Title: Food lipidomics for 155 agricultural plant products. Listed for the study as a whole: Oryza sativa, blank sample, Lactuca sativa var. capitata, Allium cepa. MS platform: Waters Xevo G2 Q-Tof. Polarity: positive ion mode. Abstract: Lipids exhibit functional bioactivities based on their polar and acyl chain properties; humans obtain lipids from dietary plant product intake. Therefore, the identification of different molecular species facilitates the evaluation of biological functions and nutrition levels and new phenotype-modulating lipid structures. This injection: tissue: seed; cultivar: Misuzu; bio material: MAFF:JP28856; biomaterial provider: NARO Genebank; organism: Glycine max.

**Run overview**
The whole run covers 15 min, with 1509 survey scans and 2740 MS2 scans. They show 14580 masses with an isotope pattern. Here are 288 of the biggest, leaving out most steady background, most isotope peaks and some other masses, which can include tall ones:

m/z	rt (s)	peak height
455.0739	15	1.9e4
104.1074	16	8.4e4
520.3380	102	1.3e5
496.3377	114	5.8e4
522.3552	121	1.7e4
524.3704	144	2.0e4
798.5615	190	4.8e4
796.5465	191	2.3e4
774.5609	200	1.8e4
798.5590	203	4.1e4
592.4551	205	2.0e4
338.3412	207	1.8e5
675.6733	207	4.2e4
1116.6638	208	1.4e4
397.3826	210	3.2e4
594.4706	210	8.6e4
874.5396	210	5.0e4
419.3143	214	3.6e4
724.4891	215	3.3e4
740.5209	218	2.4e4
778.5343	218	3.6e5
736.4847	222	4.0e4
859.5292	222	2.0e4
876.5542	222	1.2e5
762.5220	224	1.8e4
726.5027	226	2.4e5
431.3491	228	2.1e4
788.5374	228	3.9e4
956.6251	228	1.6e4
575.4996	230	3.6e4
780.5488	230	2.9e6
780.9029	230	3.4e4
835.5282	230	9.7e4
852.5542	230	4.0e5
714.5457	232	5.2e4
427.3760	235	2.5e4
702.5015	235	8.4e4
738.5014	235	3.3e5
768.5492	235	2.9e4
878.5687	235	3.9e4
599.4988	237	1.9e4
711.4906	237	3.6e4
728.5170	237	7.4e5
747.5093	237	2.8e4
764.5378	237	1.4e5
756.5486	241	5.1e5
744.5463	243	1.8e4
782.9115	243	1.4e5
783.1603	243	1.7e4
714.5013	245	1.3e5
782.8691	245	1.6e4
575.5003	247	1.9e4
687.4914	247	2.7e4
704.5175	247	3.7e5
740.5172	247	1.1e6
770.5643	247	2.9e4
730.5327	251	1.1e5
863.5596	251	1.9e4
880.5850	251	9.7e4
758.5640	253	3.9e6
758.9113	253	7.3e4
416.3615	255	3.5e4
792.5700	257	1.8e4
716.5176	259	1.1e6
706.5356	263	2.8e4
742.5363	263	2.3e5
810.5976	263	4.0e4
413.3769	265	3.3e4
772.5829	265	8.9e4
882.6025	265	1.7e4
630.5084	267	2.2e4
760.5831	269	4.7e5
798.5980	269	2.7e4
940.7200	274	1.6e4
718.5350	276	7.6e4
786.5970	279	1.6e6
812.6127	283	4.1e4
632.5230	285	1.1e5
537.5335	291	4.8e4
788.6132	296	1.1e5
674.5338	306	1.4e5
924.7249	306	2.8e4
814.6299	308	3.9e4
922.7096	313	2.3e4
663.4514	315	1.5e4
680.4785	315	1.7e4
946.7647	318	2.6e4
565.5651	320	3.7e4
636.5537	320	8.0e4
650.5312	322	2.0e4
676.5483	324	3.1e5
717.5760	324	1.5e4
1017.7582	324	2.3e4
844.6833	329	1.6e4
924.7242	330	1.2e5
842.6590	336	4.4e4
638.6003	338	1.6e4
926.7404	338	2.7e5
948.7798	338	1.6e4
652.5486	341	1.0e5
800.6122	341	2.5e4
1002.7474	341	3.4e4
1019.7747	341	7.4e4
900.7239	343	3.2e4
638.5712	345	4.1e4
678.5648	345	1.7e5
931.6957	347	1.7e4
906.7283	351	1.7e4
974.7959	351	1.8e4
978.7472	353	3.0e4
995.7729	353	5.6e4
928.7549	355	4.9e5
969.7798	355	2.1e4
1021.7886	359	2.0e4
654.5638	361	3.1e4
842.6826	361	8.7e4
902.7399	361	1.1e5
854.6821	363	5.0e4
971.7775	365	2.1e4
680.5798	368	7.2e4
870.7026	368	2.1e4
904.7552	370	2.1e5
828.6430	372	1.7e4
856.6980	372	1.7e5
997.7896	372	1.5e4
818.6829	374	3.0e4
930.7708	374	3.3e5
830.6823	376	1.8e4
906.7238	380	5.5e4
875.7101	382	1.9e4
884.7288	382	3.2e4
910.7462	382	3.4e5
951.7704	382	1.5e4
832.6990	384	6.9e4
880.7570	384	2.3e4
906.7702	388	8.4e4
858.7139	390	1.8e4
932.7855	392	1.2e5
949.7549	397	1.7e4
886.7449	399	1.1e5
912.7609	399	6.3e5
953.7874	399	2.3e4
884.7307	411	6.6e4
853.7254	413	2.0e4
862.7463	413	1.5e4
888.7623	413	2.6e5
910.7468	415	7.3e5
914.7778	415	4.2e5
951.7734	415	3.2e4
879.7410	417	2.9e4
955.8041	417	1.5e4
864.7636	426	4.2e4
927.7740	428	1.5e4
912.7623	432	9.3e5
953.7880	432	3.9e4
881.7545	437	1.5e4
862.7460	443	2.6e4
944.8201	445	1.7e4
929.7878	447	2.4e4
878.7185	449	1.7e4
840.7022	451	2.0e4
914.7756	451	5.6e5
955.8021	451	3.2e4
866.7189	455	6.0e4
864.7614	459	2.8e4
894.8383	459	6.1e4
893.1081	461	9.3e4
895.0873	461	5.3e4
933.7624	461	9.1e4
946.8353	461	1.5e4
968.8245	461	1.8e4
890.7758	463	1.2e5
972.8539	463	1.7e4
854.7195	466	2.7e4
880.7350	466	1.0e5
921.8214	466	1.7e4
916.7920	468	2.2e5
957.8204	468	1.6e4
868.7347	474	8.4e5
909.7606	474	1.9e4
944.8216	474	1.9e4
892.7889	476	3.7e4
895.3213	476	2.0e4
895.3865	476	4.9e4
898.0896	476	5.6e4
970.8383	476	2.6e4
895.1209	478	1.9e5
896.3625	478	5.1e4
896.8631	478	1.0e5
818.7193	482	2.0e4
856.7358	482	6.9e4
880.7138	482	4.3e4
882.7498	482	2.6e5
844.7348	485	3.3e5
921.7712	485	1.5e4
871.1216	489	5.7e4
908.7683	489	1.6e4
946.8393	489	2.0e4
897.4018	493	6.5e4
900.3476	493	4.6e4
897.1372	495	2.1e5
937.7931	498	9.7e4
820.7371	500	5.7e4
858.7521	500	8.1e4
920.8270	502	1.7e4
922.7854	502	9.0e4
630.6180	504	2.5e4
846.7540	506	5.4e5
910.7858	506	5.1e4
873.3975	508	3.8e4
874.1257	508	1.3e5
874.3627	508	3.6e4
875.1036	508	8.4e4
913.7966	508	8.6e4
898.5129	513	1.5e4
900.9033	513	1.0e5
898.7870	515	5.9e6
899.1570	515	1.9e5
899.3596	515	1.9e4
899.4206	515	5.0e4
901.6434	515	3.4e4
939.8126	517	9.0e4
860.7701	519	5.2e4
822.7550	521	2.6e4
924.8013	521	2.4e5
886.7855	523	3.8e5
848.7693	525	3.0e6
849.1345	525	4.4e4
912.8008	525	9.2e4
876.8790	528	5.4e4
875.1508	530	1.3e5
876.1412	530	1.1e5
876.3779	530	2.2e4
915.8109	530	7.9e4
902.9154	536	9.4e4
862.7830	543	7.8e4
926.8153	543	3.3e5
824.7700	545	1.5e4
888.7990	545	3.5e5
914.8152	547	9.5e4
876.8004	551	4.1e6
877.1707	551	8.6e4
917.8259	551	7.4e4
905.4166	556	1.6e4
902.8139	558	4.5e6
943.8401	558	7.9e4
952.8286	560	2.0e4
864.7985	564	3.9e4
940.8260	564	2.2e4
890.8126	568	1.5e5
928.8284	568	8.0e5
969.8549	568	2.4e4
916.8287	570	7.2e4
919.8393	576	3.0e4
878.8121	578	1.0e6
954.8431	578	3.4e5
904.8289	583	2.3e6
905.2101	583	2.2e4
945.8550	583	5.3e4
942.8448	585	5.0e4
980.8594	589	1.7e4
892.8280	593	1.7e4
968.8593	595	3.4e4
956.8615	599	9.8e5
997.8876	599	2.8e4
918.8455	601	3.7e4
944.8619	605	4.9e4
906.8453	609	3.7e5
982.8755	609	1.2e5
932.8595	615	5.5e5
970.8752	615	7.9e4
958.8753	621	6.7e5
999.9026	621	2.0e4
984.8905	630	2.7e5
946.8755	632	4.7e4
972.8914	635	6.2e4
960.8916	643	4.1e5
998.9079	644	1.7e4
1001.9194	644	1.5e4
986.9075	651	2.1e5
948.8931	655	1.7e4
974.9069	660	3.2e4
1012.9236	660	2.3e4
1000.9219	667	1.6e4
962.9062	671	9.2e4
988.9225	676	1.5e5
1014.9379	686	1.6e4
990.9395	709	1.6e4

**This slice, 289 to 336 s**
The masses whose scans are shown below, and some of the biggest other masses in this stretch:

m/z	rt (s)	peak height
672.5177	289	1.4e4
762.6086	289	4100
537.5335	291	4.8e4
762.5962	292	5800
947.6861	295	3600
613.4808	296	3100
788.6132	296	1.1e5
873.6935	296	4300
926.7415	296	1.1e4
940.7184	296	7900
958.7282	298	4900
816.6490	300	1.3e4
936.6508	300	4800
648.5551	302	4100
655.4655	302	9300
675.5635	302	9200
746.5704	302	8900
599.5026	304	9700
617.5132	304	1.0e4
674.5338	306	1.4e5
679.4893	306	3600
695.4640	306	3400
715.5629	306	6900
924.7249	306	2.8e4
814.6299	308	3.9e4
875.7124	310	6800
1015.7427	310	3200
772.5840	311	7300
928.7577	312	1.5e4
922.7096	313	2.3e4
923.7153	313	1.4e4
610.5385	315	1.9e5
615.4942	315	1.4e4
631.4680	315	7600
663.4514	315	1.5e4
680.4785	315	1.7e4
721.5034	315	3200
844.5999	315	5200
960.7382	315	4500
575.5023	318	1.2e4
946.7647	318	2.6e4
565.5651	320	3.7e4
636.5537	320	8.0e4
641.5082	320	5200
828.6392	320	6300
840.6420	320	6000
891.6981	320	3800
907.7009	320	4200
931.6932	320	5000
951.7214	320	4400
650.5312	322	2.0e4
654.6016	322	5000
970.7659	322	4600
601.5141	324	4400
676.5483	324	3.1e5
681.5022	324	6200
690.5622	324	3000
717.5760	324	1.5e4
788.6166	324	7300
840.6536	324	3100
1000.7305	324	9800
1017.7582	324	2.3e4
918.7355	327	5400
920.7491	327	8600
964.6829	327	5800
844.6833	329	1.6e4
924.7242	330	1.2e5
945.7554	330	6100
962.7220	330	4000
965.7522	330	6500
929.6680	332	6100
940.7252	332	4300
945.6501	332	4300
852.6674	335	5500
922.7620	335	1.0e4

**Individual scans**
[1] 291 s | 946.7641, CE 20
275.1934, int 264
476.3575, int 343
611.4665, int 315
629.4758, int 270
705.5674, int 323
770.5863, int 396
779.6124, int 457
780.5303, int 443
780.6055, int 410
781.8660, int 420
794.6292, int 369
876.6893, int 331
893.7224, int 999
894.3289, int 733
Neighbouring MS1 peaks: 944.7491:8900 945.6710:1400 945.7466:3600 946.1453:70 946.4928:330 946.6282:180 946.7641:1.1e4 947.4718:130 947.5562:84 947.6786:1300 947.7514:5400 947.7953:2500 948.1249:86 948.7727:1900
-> The ion is C57H104NO9+. This scan alone may not settle the call. Confidence 0.94.
Fragment ions:
- m/z 893.7224 C57H97O7+ loss of 2 H2O + NH3
- m/z 876.6893 C52H94NO9+ loss of C5H10
- m/z 780.6055 C45H82NO9+
- m/z 705.5674 C43H77O7+
- m/z 629.4758 C39H65O6+
- m/z 476.3575 C25H50NO7+

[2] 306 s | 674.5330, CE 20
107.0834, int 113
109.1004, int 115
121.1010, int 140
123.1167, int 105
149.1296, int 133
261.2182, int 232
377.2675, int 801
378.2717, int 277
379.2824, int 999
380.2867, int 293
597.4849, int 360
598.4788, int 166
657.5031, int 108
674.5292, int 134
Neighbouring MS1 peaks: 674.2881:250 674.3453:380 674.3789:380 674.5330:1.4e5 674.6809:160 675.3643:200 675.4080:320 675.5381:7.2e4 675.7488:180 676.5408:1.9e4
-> Best ion formula, uncertain: C41H72NO6+.
Fragment ions:
- m/z 674.5292 C41H72NO6+ (precursor)
- m/z 597.4849 C39H65O4+ loss of C2H7NO2
- m/z 379.2824 C23H39O4+
- m/z 377.2675 C23H37O4+
- m/z 123.1167 C9H15+
- m/z 121.1010 C9H13+
- m/z 109.1004 C8H13+

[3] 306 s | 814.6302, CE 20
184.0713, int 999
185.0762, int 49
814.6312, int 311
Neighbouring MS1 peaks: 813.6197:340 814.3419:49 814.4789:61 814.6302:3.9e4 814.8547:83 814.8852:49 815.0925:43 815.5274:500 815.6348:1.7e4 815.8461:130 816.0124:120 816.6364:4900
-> The ion is C46H89NO8P+. This scan alone may not settle the call.

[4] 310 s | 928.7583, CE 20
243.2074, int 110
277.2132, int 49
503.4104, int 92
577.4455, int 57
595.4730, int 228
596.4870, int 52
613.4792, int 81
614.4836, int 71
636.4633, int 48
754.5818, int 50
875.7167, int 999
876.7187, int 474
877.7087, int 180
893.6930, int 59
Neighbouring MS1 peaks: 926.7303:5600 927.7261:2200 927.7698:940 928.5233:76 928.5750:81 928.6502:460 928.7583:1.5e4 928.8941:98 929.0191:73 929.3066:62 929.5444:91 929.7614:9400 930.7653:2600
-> Best ion formula, uncertain: C57H102NO8+.
Fragment ions:
- m/z 875.7167 C57H95O6+ loss of 2 H2O + NH3
- m/z 614.4836 C38H64NO5+
- m/z 613.4792 C39H65O5+
- m/z 596.4870 C35H66NO6+
- m/z 595.4730 C39H63O4+
- m/z 577.4455 C35H61O6+
- m/z 503.4104 C32H55O4+

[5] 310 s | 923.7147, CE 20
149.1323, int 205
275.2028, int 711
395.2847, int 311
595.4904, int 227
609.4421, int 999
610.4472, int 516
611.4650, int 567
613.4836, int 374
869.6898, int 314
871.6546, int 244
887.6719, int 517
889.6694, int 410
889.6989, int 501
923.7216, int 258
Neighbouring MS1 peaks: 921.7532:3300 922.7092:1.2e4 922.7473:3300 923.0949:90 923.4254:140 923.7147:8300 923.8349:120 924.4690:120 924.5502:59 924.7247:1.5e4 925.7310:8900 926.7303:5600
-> Best ion formula, uncertain: C57H96NO8+. What was isolated is the M+1 isotope of that ion. Confidence 0.88.

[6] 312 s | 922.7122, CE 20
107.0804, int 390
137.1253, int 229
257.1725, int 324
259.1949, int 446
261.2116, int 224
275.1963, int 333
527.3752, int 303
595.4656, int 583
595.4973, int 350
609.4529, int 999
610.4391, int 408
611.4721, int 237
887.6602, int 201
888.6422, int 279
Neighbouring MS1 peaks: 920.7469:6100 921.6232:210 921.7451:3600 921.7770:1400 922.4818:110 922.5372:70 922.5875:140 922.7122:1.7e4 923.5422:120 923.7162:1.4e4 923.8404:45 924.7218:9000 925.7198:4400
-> The ion is C57H96NO8+. Confidence 0.97. Class: Glycerolipids. This scan alone may not settle the call.
Fragment ions:
- m/z 611.4721 C39H63O5+
- m/z 609.4529 C39H61O5+
- m/z 527.3752 C33H51O5+

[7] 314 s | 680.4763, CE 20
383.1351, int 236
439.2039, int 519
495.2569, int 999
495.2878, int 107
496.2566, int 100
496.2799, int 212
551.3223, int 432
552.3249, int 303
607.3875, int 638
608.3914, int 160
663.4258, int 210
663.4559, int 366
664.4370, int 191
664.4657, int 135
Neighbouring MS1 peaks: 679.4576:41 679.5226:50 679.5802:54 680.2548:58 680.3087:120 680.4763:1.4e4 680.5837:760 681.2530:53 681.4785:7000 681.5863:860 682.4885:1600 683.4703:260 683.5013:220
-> Best ion formula, uncertain: C42H67NO4P+.

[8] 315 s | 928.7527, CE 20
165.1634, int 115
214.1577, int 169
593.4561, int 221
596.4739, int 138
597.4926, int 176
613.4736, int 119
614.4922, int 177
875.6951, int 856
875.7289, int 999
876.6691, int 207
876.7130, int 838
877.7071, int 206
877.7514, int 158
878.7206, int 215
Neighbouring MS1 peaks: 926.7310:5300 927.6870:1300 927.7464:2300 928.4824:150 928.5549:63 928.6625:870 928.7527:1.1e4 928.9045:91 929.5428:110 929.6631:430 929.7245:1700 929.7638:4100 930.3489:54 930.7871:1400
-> Best ion formula, uncertain: C57H102NO8+. This scan alone may not settle the call. Confidence 0.78.
Fragment ions:
- m/z 878.7206 C56H96NO6+
- m/z 876.7130 C56H94NO6+
- m/z 875.7289 C54H99O8+ loss of C3H3N
- m/z 597.4926 C39H65O4+
- m/z 214.1577 C15H20N+
- m/z 165.1634 C12H21+

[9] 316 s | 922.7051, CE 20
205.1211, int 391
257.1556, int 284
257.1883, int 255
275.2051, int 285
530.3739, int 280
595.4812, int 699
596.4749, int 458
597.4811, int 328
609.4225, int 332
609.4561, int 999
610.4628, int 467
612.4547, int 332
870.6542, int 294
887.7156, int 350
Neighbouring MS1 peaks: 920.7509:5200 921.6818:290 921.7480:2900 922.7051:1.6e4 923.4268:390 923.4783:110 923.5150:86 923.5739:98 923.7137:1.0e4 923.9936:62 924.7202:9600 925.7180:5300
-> The ion is C57H96NO8+. Confidence 0.97. Class: Glycerolipids. This scan alone may not settle the call.
Fragment ions:
- m/z 609.4561 C39H61O5+
- m/z 530.3739 C28H52NO8+
- m/z 257.1556 C17H21O2+

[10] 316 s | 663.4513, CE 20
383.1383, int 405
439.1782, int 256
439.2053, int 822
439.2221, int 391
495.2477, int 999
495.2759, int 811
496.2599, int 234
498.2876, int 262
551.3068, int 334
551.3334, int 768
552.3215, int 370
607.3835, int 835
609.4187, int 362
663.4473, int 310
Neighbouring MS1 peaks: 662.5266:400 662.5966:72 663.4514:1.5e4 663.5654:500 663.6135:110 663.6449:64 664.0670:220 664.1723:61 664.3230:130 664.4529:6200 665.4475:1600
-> Appears at about the same time as scan 7, which has this ion among its fragments, so it may be a piece formed before the scan. Without that clue: Best ion formula, uncertain: C42H64O4P+. Some main peaks are unassigned, so the spectrum may be mixed.

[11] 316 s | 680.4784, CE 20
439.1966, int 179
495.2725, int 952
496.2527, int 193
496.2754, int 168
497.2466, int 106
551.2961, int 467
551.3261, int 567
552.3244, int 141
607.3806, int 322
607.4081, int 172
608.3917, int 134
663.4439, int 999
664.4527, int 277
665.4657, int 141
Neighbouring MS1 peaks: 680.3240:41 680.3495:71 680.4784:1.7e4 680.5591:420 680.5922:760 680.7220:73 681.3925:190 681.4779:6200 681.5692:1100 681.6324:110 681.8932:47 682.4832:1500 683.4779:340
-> The ion is C42H67NO4P+. Another ion of the same compound would help confirm this.

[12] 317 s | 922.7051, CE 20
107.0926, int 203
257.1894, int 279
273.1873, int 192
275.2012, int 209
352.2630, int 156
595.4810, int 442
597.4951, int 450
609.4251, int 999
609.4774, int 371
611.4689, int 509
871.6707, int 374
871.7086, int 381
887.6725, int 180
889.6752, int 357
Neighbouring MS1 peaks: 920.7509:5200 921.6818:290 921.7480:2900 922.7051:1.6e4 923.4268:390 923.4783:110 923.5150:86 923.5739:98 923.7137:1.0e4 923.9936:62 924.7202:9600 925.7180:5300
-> The ion is C57H96NO8+. Confidence 0.97. Class: Glycerolipids. This scan alone may not settle the call.
Fragment ions:
- m/z 887.6725 C57H91O7+ loss of H2O + NH3
- m/z 611.4689 C39H63O5+
- m/z 352.2630 C24H34NO+
- m/z 275.2012 C18H27O2+
- m/z 273.1873 C18H25O2+
- m/z 257.1894 C18H25O+

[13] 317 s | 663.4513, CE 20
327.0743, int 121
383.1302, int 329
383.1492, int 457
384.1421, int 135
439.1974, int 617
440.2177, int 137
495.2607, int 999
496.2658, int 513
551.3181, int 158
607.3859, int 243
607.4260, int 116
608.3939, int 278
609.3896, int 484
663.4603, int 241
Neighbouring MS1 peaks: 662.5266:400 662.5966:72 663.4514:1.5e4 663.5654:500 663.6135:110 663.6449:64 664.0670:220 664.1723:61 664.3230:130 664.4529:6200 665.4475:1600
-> Elutes with scan 7, whose fragments include this mass, so it may be a piece broken off in the ion source. Going by this scan only: The ion is C42H64O4P+. Some main peaks are unassigned, so the spectrum may be mixed.

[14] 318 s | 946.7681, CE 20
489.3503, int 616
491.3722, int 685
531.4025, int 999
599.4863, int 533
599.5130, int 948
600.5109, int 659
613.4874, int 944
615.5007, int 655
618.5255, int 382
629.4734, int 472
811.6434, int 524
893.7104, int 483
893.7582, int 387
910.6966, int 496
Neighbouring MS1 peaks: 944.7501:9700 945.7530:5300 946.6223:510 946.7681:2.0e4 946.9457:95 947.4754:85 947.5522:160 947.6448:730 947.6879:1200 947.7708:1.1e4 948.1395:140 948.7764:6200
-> Best ion formula, uncertain: C57H104NO9+. Confidence 0.54.
Fragment ions:
- m/z 615.5007 C39H67O5+
- m/z 613.4874 C39H65O5+
- m/z 599.4863 C35H67O7+
- m/z 531.4025 C33H55O5+
- m/z 489.3503 C37H45+

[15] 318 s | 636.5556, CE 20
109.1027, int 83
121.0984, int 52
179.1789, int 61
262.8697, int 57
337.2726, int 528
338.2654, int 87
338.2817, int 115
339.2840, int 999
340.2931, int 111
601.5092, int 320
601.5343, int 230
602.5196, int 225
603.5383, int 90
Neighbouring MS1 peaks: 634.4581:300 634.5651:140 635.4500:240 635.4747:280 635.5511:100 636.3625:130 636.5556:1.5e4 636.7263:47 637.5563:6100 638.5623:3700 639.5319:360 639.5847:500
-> The ion is C39H74NO5+. This scan alone may not settle the call. Some main peaks are unassigned, so the spectrum may be mixed.

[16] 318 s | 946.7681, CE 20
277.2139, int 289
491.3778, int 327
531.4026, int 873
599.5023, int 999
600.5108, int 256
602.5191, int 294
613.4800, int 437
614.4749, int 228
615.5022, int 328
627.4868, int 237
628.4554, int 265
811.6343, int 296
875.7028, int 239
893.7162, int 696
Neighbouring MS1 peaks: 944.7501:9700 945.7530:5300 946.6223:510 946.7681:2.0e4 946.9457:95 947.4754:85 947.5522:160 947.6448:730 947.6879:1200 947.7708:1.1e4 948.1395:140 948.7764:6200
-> Best ion formula, uncertain: C57H104NO9+. Confidence 0.54.
Fragment ions:
- m/z 875.7028 C53H95O9+ loss of C4H9N
- m/z 627.4868 C36H67O8+
- m/z 615.5022 C39H67O5+
- m/z 613.4800 C39H65O5+
- m/z 602.5191 C38H68NO4+
- m/z 599.5023 C39H67O4+
- m/z 531.4026 C33H55O5+

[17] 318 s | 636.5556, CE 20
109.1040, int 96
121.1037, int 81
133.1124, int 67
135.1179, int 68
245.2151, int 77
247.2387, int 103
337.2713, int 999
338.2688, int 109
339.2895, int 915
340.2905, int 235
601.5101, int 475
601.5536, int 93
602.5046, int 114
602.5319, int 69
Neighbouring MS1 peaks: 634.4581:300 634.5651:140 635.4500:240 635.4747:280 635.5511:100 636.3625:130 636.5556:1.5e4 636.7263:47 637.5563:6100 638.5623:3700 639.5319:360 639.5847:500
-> The ion is C39H74NO5+. This scan alone may not settle the call.

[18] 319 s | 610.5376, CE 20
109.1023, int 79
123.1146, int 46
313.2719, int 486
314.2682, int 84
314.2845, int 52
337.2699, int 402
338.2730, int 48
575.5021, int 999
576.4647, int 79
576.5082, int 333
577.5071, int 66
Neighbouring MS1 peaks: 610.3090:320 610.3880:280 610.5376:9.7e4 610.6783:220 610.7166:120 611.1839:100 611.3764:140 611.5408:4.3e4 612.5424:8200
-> Ion C37H72NO5+, likely [M+NH4]+ of C37H68O5; structure open. Confidence 0.97. Class: Glycerolipids.
Fragment ions:
- m/z 575.5021 C37H67O4+ loss of H2O + NH3
- m/z 314.2845 C22H36N+
- m/z 314.2682 C18H36NO3+
- m/z 313.2719 C19H37O3+
- m/z 109.1023 C8H13+

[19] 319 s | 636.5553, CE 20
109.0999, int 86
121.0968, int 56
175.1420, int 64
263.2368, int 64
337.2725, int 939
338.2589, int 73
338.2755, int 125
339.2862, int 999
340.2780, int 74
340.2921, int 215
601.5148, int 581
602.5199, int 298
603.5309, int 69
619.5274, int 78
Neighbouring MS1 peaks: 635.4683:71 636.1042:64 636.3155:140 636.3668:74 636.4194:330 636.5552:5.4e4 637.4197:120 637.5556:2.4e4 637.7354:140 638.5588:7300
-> The ion is C39H74NO5+. This scan alone may not settle the call.

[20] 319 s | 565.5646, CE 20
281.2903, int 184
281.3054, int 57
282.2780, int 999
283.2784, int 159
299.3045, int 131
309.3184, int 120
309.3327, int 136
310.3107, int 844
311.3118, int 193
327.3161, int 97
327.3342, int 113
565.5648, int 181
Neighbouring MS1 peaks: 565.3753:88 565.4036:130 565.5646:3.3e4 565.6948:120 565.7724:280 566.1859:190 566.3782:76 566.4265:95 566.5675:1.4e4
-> [M+H]+ of C36H72N2O2; probably N-[2-(hexadecanoylamino)ethyl]octadecanamide, CCCCCCCCCCCCCCCCCC(=O)NCCNC(=O)CCCCCCCCCCCCCCC or a near isomer. Confidence 0.72.
Fragment ions:
- m/z 565.5648 C36H73N2O2+ (precursor)
- m/z 310.3107 C20H40NO+
- m/z 309.3184 C21H41O+
- m/z 299.3045 C18H39N2O+
- m/z 282.2780 C18H36NO+

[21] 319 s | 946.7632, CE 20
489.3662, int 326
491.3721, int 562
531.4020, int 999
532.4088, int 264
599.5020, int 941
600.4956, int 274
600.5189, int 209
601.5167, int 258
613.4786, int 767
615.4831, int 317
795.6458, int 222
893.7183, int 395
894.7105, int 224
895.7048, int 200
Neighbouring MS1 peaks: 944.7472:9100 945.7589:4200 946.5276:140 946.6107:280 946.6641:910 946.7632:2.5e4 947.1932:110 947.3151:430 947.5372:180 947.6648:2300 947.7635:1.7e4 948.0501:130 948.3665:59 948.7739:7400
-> Best ion formula, uncertain: C57H104NO9+. Confidence 0.59.
Fragment ions:
- m/z 893.7183 C57H97O7+ loss of 2 H2O + NH3
- m/z 615.4831 C35H67O8+
- m/z 601.5167 C39H69O4+
- m/z 600.5189 C35H70NO6+
- m/z 599.5020 C39H67O4+
- m/z 531.4020 C33H55O5+

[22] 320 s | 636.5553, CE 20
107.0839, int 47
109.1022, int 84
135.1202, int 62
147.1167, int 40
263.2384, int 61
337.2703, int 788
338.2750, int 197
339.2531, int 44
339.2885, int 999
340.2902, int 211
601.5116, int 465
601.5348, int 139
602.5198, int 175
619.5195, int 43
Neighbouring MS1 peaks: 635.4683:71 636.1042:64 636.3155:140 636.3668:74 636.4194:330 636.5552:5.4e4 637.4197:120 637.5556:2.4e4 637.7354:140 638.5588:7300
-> The ion is C39H74NO5+.

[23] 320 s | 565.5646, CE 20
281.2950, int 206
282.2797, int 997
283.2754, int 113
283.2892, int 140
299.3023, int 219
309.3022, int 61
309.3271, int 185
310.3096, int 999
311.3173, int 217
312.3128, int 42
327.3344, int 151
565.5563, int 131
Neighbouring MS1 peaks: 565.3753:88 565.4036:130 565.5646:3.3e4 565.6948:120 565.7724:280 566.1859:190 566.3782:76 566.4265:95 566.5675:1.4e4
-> [M+H]+ of C36H72N2O2; probably N-[2-(hexadecanoylamino)ethyl]octadecanamide, CCCCCCCCCCCCCCCCCC(=O)NCCNC(=O)CCCCCCCCCCCCCCC or a near isomer. Confidence 0.73. Class: Fatty Acyls.
Fragment ions:
- m/z 310.3096 C20H40NO+
- m/z 309.3271 C20H41N2+
- m/z 283.2754 C17H35N2O+
- m/z 282.2797 C18H36NO+
- m/z 281.2950 C18H37N2+

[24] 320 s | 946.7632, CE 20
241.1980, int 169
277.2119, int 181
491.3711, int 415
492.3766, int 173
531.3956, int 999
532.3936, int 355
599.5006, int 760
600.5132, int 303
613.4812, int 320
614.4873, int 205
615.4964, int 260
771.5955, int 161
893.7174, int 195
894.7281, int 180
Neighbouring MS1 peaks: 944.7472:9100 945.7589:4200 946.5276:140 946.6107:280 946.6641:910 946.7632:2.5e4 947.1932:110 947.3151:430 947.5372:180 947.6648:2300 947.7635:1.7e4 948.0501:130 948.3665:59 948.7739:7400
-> Best ion formula, uncertain: C57H104NO9+. This scan alone may not settle the call. Confidence 0.78.
Fragment ions:
- m/z 615.4964 C39H67O5+
- m/z 613.4812 C39H65O5+
- m/z 599.5006 C39H67O4+

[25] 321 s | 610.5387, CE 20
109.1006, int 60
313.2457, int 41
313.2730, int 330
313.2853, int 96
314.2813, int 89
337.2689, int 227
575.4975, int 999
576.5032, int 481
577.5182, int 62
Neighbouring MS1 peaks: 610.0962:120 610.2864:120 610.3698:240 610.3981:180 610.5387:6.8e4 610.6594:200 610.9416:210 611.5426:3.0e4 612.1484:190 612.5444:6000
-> The ion is C37H72NO5+. This scan alone may not settle the call.

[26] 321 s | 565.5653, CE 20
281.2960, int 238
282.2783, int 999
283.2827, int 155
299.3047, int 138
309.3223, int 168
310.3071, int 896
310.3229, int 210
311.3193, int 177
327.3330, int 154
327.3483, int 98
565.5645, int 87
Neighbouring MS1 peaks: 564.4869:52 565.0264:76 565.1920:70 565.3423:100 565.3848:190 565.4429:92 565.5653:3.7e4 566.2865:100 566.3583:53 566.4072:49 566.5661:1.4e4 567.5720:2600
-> [M+H]+ of C36H72N2O2; probably N-[2-(hexadecanoylamino)ethyl]octadecanamide, CCCCCCCCCCCCCCCCCC(=O)NCCNC(=O)CCCCCCCCCCCCCCC or a near isomer. Confidence 0.72.
Fragment ions:
- m/z 565.5645 C36H73N2O2+ (precursor)
- m/z 299.3047 C18H39N2O+
- m/z 282.2783 C18H36NO+
- m/z 281.2960 C18H37N2+

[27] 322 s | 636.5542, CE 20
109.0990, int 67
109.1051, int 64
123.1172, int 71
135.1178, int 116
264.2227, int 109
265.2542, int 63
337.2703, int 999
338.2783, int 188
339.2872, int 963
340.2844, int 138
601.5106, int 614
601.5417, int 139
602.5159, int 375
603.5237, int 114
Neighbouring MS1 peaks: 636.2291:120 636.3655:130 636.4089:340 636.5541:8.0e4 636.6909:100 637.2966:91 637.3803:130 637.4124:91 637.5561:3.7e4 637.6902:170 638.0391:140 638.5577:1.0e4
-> Best ion formula, uncertain: C39H74NO5+. This scan alone may not settle the call.

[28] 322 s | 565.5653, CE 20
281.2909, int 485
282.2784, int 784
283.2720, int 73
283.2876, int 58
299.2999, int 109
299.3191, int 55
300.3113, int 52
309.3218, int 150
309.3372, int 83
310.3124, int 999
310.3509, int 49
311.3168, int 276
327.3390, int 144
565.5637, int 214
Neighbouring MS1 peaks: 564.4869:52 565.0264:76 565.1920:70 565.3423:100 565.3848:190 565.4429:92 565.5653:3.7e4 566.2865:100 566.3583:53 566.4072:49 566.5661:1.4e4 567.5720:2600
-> [M+H]+ of C36H72N2O2; probably N-[2-(hexadecanoylamino)ethyl]octadecanamide, CCCCCCCCCCCCCCCCCC(=O)NCCNC(=O)CCCCCCCCCCCCCCC or a near isomer. Confidence 0.72.
Fragment ions:
- m/z 565.5637 C36H73N2O2+ (precursor)
- m/z 327.3390 C20H43N2O+
- m/z 310.3124 C20H40NO+
- m/z 282.2784 C18H36NO+

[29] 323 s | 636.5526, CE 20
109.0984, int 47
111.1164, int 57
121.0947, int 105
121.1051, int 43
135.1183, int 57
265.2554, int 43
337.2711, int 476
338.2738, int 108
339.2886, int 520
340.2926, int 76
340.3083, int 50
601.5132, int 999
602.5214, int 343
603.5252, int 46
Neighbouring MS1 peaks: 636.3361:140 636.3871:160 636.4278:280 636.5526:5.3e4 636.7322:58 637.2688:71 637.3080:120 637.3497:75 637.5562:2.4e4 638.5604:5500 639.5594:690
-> The ion is C39H74NO5+. This scan alone may not settle the call.

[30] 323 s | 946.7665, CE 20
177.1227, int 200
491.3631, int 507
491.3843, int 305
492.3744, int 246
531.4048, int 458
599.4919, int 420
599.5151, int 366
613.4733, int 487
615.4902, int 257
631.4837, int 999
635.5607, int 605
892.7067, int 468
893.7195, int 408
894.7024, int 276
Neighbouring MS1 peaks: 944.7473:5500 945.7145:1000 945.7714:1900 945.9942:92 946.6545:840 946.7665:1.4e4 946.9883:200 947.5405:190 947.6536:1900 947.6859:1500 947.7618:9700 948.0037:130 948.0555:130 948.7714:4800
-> Best ion formula, uncertain: C57H104NO9+. This scan alone may not settle the call. Confidence 0.78.
Fragment ions:
- m/z 893.7195 C57H97O7+ loss of 2 H2O + NH3
- m/z 635.5607 C40H75O5+
- m/z 599.4919 C35H67O7+
- m/z 531.4048 C33H55O5+

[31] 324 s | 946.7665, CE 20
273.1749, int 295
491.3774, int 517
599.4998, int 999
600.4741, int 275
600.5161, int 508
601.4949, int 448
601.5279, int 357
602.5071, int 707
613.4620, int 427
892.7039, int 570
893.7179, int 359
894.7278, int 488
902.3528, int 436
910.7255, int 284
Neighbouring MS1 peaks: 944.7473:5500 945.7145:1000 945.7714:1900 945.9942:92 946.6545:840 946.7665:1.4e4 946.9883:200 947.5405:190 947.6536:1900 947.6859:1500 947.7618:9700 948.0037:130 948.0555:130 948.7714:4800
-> Best ion formula, uncertain: C57H104NO9+. This scan alone may not settle the call. Confidence 0.78.
Fragment ions:
- m/z 893.7179 C57H97O7+ loss of 2 H2O + NH3
- m/z 599.4998 C39H67O4+

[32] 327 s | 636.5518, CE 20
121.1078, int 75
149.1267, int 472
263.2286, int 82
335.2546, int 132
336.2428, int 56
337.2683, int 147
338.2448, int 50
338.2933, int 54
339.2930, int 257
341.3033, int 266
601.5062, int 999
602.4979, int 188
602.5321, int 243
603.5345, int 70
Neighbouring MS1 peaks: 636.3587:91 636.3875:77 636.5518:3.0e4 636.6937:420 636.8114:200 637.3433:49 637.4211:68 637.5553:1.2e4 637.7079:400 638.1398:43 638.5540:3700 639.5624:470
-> Best ion formula, uncertain: C39H74NO5+.

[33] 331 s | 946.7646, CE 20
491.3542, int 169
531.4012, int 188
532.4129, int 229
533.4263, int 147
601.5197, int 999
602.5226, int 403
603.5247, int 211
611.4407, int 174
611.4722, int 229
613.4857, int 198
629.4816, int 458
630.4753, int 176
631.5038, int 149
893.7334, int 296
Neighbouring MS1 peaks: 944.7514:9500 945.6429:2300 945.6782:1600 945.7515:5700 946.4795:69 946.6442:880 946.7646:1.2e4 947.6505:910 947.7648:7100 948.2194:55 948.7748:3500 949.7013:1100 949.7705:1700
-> Best ion formula, uncertain: C57H104NO9+. Confidence 0.54.
Fragment ions:
- m/z 630.4753 C38H64NO6+
- m/z 629.4816 C39H65O6+
- m/z 613.4857 C39H65O5+
- m/z 601.5197 C39H69O4+
- m/z 531.4012 C33H55O5+
- m/z 491.3542 C33H47O3+

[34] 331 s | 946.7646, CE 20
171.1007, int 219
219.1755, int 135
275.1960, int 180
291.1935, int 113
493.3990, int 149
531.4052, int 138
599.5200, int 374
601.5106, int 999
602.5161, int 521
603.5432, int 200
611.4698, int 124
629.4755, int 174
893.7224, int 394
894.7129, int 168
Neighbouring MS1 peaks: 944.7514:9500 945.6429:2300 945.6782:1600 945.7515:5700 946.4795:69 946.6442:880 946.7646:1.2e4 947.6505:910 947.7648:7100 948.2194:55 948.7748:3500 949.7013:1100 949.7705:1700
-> Best ion formula, uncertain: C57H104NO9+. This scan alone may not settle the call. Confidence 0.82.
Fragment ions:
- m/z 894.7129 C56H96NO7+
- m/z 893.7224 C57H97O7+ loss of 2 H2O + NH3
- m/z 629.4755 C39H65O6+
- m/z 602.5161 C38H68NO4+
- m/z 531.4052 C33H55O5+
- m/z 219.1755 C15H23O+
- m/z 171.1007 C9H15O3+

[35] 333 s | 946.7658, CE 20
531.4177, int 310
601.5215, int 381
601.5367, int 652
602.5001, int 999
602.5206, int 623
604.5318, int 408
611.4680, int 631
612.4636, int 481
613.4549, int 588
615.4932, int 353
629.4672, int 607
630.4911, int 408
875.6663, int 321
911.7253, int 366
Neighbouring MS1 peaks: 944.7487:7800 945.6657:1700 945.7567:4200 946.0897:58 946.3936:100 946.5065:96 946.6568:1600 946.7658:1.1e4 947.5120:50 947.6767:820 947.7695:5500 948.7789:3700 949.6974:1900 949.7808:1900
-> Best ion formula, uncertain: C57H104NO9+. This scan alone may not settle the call. Confidence 0.78.
Fragment ions:
- m/z 630.4911 C35H68NO8+
- m/z 604.5318 C38H70NO4+
- m/z 602.5001 C34H68NO7+
- m/z 601.5367 C36H73O6+
- m/z 601.5215 C39H69O4+

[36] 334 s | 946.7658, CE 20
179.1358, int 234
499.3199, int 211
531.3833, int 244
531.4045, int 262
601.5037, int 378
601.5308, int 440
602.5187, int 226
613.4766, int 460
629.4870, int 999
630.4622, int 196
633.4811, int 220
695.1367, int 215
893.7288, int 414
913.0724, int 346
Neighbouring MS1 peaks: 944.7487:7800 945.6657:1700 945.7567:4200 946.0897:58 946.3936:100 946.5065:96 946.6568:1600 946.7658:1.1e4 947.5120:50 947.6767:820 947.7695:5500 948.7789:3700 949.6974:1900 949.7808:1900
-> Best ion formula, uncertain: C57H104NO9+. This scan alone may not settle the call. Confidence 0.78.
Fragment ions:
- m/z 893.7288 C57H97O7+ loss of 2 H2O + NH3
- m/z 630.4622 C34H64NO9+
- m/z 602.5187 C38H68NO4+
- m/z 601.5037 C35H69O7+
- m/z 531.4045 C33H55O5+
- m/z 499.3199 C34H43O3+

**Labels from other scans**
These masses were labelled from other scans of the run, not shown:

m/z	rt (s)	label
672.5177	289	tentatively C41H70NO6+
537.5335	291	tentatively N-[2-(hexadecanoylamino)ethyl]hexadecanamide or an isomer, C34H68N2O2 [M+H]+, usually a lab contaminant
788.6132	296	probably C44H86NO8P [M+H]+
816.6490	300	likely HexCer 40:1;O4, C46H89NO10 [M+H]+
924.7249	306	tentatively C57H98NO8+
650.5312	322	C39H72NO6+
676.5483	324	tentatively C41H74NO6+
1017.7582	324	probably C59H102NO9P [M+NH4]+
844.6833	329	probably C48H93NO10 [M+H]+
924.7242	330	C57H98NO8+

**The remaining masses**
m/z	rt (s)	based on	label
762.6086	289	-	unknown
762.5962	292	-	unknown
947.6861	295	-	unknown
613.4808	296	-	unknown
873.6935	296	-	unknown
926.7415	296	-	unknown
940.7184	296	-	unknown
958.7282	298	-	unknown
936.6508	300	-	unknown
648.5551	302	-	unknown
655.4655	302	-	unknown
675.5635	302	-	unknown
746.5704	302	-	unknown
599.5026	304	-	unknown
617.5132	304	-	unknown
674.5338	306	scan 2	tentatively C41H72NO6+, which with 679.4893 and 695.4640 fits [M+NH4]+ of C41H68O6
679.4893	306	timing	probably [M+Na]+ of the molecule that gives 674.5338 (tentatively C41H68O6)
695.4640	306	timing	probably [M+K]+ of the molecule that gives 674.5338 (tentatively C41H68O6)
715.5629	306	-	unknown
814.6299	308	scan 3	probably C46H89NO8P+
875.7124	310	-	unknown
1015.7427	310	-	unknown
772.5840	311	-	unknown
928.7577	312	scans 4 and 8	tentatively C57H102NO8+
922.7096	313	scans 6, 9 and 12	probably C57H96NO8+
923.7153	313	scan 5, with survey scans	probably an isotope peak of 922.7096
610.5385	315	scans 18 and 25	probably C37H68O5 [M+NH4]+
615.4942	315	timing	probably [M+Na]+ of the molecule that gives 610.5385 (C37H68O5)
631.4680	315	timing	probably [M+K]+ of the molecule that gives 610.5385 (C37H68O5)
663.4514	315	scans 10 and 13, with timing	C42H64O4P+, probably an in-source fragment of the molecule that gives 680.4785 (tentatively C42H67NO4P+)
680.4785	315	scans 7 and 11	tentatively C42H67NO4P+
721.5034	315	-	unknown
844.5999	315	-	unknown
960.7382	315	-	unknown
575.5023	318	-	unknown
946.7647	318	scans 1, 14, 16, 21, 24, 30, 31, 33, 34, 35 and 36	probably C57H104NO9+
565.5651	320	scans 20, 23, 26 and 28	likely N-[2-(hexadecanoylamino)ethyl]octadecanamide or an isomer, C36H72N2O2 [M+H]+, usually a lab contaminant
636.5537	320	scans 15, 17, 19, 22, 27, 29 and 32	probably C39H74NO5+ (the spectrum may be mixed)
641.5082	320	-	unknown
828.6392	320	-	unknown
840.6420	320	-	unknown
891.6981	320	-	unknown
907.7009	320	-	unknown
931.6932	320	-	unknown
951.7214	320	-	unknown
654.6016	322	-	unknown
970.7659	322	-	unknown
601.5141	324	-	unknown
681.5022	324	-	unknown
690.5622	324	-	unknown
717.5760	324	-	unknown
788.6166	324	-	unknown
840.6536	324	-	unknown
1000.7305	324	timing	probably [M+H]+ of the molecule that gives 1017.7582 (C59H102NO9P)
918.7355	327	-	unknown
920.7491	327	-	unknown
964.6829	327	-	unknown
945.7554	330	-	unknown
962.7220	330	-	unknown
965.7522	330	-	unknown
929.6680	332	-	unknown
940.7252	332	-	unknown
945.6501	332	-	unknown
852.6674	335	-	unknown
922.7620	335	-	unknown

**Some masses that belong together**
- At 306 s, 3 masses probably come from one molecule, C41H68O6: 674.5338 [M+NH4]+, 679.4893 [M+Na]+ and 695.4640 [M+K]+.
- At 315 s, 3 masses probably come from one molecule, C37H68O5: 610.5385 [M+NH4]+, 615.4942 [M+Na]+ and 631.4680 [M+K]+.
- At 324 s, 2 masses probably come from one molecule, C59H102NO9P: 1017.7582 [M+NH4]+ and 1000.7305 [M+H]+.